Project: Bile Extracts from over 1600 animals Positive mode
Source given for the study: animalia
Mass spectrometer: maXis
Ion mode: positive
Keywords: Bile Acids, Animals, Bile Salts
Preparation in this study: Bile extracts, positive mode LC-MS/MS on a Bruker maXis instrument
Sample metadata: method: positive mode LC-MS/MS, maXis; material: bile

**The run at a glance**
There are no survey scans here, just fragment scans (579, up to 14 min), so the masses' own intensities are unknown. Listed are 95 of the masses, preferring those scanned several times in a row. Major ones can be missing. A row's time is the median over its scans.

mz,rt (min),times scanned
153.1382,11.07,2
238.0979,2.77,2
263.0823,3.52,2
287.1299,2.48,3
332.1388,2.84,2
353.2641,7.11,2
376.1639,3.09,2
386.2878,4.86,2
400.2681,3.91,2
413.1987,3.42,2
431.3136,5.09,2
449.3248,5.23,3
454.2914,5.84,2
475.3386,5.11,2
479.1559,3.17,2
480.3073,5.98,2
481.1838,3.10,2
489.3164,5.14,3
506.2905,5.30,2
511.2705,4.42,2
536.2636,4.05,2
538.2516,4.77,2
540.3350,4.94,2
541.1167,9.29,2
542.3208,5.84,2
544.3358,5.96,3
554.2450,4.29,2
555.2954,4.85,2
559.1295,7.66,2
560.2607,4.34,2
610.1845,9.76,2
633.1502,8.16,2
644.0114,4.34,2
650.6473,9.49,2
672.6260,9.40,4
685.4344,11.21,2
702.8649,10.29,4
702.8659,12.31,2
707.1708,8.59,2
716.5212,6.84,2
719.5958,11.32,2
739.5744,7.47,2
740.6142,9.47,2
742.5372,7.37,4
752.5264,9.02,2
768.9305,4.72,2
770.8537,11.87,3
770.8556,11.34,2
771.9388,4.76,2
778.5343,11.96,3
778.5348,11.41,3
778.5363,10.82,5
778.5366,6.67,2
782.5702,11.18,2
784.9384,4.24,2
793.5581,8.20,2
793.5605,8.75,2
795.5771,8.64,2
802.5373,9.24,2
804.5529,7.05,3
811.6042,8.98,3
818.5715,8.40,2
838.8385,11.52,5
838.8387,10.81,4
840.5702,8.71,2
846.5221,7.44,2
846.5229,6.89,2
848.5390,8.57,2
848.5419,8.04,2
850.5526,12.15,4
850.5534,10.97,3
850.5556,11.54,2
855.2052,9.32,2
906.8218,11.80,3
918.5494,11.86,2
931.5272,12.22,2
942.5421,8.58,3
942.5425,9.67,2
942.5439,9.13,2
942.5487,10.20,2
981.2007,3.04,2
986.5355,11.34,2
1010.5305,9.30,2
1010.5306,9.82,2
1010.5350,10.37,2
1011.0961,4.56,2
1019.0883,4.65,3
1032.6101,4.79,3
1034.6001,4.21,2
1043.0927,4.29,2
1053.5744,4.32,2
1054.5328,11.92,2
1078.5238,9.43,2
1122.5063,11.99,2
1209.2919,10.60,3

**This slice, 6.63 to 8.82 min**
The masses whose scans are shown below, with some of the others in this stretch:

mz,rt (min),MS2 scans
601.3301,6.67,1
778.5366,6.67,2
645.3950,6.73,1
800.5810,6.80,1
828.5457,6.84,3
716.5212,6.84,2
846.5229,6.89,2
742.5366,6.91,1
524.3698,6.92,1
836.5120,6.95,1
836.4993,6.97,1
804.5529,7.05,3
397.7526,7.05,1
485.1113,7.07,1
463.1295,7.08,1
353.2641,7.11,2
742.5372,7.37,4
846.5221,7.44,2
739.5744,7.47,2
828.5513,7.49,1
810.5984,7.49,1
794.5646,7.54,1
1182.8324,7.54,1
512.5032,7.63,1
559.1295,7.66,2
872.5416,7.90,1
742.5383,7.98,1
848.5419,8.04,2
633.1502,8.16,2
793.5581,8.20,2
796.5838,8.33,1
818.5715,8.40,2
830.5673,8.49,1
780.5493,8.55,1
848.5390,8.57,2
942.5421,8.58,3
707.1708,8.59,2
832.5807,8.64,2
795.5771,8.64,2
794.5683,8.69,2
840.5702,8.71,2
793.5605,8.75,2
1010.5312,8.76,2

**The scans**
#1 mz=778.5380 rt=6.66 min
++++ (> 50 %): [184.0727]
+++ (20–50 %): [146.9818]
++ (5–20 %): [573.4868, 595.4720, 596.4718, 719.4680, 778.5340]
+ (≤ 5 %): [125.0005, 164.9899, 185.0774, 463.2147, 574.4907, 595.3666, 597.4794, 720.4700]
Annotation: [M+H]+ of PC 36:6, C44H76NO8P.
Fragment ions:
  184.0727 = C5H15NO4P+
  573.4868 = C37H65O4+
  719.4680 = C41H68O8P+ (loss of C3H9N)
  778.5340 = C44H77NO8P+ (precursor)

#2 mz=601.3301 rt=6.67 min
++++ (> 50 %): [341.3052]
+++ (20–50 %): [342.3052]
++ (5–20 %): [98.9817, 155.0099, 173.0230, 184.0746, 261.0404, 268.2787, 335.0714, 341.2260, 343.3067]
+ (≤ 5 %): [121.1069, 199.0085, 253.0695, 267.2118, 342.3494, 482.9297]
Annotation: Likely the lipid LPI 18:0 (C27H53O12P, [M+H]+).
Fragment ions:
  155.0099 = C3H8O5P+
  261.0404 = C13H9O6+
  335.0714 = C9H20O11P+
  341.3052 = C21H41O3+

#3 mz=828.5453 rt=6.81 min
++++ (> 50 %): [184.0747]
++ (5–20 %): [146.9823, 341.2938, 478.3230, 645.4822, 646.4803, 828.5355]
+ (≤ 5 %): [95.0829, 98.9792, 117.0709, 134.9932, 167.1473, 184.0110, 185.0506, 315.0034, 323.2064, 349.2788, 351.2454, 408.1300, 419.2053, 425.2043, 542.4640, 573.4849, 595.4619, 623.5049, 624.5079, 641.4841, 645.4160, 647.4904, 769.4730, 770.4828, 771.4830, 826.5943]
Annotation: Ion formula probably C46H80NNaO8P+.

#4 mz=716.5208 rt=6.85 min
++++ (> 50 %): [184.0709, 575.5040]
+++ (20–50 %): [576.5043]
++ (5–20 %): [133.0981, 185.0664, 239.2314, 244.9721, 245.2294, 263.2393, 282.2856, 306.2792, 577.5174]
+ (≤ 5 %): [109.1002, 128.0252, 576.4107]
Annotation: Composition C39H75NO8P+; not identified further.
Fragment ions:
  109.1002 = C8H13+
  184.0709 = C5H15NO4P+
  306.2792 = C20H36NO+
  575.5040 = C37H67O4+
  576.5043 = C33H71NO4P+
  577.5174 = C37H69O4+

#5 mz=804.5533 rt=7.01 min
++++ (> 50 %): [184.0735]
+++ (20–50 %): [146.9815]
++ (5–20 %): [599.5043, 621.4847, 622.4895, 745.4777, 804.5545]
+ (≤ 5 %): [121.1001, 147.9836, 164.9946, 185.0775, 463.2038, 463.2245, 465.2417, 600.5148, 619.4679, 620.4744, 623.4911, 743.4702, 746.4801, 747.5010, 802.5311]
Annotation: [M+H]+ of PC 38:7, C46H78NO8P.
Fragment ions:
  599.5043 = C39H67O4+
  745.4777 = C43H70O8P+ (loss of C3H9N)
  804.5545 = C46H79NO8P+ (precursor)

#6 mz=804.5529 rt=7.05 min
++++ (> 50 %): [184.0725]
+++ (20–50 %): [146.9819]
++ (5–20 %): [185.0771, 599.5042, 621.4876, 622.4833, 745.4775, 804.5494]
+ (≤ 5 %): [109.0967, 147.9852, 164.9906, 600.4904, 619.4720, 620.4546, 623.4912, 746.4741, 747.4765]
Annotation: [M+H]+ of PC 38:7, C46H78NO8P.
Fragment ions:
  184.0725 = C5H15NO4P+
  599.5042 = C39H67O4+
  745.4775 = C43H70O8P+ (loss of C3H9N)
  746.4741 = C42H69NO8P+ (loss of C4H10)
  804.5494 = C46H79NO8P+ (precursor)

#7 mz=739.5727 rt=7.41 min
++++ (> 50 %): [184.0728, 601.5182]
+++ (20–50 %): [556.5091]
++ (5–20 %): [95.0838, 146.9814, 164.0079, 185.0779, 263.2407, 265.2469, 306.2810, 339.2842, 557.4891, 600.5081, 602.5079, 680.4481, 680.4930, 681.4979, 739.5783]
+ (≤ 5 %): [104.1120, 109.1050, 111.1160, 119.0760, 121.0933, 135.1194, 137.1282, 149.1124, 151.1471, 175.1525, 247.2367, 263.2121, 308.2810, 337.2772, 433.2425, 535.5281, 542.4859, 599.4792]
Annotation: Tentatively the lipid SM 37:4;O2 (C42H79N2O6P, [M+H]+).
Fragment ions:
  95.0838 = C7H11+
  151.1471 = C11H19+
  184.0728 = C5H15NO4P+
  306.2810 = C20H36NO+
  556.5091 = C37H66NO2+
  600.5081 = C35H71NO4P+
  680.4930 = C39H71NO6P+ (loss of C3H9N)
  739.5783 = C42H80N2O6P+ (precursor)

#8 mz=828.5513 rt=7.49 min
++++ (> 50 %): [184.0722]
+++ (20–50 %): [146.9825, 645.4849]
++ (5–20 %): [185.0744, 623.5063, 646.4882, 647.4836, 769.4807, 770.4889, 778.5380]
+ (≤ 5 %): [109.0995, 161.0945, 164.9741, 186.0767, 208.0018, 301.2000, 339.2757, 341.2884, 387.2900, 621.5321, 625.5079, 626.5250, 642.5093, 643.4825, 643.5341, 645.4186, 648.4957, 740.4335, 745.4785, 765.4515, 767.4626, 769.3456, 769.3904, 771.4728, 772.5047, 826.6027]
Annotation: Ion formula probably C46H80NNaO8P+.
Fragment ions:
  769.4807 = C43H71NaO8P+ (loss of C3H9N)

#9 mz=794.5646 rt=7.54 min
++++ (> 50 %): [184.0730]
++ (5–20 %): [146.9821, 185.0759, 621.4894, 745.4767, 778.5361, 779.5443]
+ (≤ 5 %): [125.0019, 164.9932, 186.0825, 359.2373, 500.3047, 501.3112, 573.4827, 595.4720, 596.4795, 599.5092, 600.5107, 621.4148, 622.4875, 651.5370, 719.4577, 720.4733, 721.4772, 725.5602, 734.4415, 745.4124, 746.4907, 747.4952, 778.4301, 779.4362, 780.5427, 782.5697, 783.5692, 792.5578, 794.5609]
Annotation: Ion C45H81NO8P+, likely [M+H]+ of C45H80NO8P; structure open.
Fragment ions:
  146.9821 = C4H4O4P+
  184.0730 = C5H15NO4P+
  621.4894 = C34H70O7P+
  778.5361 = C44H77NO8P+ (loss of CH4)

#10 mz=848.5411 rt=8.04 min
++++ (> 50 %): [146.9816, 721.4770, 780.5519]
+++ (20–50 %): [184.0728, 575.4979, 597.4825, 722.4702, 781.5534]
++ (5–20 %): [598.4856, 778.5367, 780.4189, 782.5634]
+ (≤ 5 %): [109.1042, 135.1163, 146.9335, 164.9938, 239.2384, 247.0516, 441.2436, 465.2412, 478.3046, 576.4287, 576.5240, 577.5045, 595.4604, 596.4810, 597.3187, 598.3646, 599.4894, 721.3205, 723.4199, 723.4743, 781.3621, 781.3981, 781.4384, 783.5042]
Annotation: Ion formula probably C45H80NNaO10P+. This ion alone may not settle the call.
Fragment ions:
  146.9816 = C2H5NaO4P+

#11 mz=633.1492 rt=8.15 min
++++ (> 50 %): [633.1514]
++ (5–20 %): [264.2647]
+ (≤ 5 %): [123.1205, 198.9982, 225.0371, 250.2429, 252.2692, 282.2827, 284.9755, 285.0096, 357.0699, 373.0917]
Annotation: Reads as siloxane background ion. A better scan would help confirm this.

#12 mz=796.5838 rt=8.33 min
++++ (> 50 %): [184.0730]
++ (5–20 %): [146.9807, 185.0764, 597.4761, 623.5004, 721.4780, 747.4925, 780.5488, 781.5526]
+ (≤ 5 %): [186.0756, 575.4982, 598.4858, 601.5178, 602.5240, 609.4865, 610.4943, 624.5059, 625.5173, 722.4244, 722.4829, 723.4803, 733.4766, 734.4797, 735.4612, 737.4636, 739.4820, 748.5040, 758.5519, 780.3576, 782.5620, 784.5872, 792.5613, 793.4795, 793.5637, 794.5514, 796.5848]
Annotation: Ion C45H83NO8P+, likely [M+H]+ of C45H82NO8P; structure open.
Fragment ions:
  184.0730 = C5H15NO4P+
  623.5004 = C34H72O7P+
  780.5488 = C44H79NO8P+ (loss of CH4)
  796.5848 = C45H83NO8P+ (precursor)

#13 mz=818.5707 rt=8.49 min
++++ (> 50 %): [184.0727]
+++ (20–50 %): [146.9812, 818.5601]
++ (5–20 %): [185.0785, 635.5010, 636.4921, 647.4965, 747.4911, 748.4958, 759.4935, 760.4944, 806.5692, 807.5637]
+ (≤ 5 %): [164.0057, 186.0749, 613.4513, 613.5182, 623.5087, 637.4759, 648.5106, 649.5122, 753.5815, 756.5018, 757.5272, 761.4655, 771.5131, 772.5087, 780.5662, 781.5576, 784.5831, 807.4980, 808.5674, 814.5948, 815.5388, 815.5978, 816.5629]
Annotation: Comes out with scan 12, and together they fit one molecule, C45H82NO8P, as [M+H]+ there and [M+Na]+ here. The ion is then C45H82NNaO8P+.
Fragment ions:
  146.9812 = C2H5NaO4P+
  747.4911 = C41H73NaO8P+ (loss of C4H9N)
  759.4935 = C42H73NaO8P+ (loss of C3H9N)
  818.5601 = C45H82NNaO8P+ (precursor)

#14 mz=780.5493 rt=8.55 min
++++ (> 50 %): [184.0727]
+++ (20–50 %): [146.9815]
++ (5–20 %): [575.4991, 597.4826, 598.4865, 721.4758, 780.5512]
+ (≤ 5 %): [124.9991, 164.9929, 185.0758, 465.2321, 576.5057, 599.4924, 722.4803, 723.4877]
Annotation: Ion formula probably C42H80NNaO8P+.
Fragment ions:
  146.9815 = C2H5NaO4P+
  721.4758 = C39H71NaO8P+ (loss of C3H9N)
  780.5512 = C42H80NNaO8P+ (precursor)

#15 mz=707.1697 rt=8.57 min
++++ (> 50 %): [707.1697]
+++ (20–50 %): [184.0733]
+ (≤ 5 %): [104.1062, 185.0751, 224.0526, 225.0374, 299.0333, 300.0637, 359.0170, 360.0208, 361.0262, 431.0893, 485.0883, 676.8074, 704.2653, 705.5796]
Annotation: Reads as siloxane background ion. A better scan would help confirm this.

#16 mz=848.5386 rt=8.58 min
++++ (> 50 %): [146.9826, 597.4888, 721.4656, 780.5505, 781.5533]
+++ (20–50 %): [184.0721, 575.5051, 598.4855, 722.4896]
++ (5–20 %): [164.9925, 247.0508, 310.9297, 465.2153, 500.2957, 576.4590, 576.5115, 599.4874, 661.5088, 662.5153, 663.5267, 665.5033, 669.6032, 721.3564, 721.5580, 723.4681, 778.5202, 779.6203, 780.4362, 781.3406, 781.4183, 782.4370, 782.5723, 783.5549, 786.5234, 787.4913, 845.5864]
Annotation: Ion formula probably C45H80NNaO10P+. This ion alone may not settle the call.
Fragment ions:
  783.5549 = C44H80O9P+ (loss of CNNaO)
  787.4913 = C43H73NaO9P+ (loss of C2H7NO)

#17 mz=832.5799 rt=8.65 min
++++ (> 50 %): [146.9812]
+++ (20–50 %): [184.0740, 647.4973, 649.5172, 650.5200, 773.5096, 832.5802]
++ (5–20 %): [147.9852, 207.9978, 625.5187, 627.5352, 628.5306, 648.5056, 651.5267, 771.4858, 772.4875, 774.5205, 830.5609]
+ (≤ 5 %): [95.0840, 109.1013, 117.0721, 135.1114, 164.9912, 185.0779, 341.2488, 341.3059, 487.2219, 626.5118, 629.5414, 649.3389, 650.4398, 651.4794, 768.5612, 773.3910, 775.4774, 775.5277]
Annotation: Ion formula probably C48H83NO8P+. A better scan would help confirm this.
Fragment ions:
  207.9978 = C5H7NO6P+
  627.5352 = C41H71O4+
  628.5306 = C40H70NO4+
  773.5096 = C45H74O8P+ (loss of C3H9N)
  832.5802 = C48H83NO8P+ (precursor)

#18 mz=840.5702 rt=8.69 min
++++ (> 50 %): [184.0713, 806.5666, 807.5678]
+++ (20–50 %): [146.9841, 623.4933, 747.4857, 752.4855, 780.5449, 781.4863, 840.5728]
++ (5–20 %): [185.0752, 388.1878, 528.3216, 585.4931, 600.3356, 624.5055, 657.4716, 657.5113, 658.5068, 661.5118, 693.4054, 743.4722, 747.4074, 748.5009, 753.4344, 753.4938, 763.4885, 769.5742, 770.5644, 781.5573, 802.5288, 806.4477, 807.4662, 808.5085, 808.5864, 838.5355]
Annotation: Ion formula probably C46H83NO10P+.

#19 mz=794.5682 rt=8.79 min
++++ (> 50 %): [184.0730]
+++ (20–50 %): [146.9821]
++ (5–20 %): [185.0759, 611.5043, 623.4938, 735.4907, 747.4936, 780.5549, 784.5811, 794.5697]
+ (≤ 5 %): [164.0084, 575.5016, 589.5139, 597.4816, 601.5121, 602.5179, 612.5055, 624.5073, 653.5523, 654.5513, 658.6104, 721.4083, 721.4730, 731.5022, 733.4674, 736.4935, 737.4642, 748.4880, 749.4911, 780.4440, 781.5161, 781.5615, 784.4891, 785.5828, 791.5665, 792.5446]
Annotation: Ion C45H81NO8P+, likely [M+H]+ of C45H80NO8P; structure open. Class: Glycerophospholipids.
Fragment ions:
  146.9821 = C4H4O4P+
  184.0730 = C5H15NO4P+
  623.4938 = C34H72O7P+
  735.4907 = C42H72O8P+ (loss of C3H9N)
  780.5549 = C44H79NO8P+ (loss of CH2)
  794.5697 = C45H81NO8P+ (precursor)

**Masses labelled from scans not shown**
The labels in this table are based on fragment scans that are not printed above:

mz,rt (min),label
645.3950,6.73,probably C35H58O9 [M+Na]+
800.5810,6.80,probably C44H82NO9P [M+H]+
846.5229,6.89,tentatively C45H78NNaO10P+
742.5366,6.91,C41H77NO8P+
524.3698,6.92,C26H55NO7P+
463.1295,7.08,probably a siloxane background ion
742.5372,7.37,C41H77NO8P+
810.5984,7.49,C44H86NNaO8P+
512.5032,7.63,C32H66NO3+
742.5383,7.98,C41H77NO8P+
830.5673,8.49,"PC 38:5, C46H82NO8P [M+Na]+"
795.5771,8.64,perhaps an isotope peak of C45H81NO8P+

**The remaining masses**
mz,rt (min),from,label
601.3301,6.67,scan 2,"likely LPI 18:0, C27H53O12P [M+H]+"
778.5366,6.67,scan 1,"PC 36:6, C44H76NO8P [M+H]+"
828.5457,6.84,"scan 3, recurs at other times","tentatively C46H80NNaO8P+ (perhaps background, or a peak's tail)"
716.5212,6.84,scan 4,C39H75NO8P+
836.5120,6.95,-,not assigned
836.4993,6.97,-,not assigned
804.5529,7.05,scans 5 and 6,"PC 38:7, C46H78NO8P [M+H]+"
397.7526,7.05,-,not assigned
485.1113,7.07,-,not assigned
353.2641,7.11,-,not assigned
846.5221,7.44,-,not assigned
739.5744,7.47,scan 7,"tentatively SM 37:4;O2, C42H79N2O6P [M+H]+"
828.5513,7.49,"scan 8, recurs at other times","tentatively C46H80NNaO8P+ (perhaps background, or a peak's tail)"
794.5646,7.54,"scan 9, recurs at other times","probably C45H80NO8P [M+H]+ (perhaps background, or a peak's tail)"
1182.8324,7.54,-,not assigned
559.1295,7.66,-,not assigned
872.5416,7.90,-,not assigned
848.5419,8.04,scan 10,tentatively C45H80NNaO10P+
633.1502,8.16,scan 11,probably a siloxane background ion
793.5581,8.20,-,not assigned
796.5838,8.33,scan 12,probably C45H82NO8P [M+H]+
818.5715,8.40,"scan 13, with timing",probably [M+Na]+ of the molecule that gives 796.5838 (C45H82NO8P)
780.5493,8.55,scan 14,tentatively C42H80NNaO8P+
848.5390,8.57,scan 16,tentatively C45H80NNaO10P+
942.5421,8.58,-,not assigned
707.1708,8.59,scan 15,probably a siloxane background ion
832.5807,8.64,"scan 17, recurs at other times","tentatively C48H83NO8P+ (perhaps background, or a peak's tail)"
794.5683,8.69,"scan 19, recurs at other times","probably C45H80NO8P [M+H]+ (perhaps background, or a peak's tail)"
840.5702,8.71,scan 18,tentatively C46H83NO10P+
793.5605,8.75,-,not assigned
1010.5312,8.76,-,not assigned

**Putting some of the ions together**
- At 8.33 min, 2 masses probably come from one molecule, C45H82NO8P: 796.5838 [M+H]+ and 818.5715 [M+Na]+.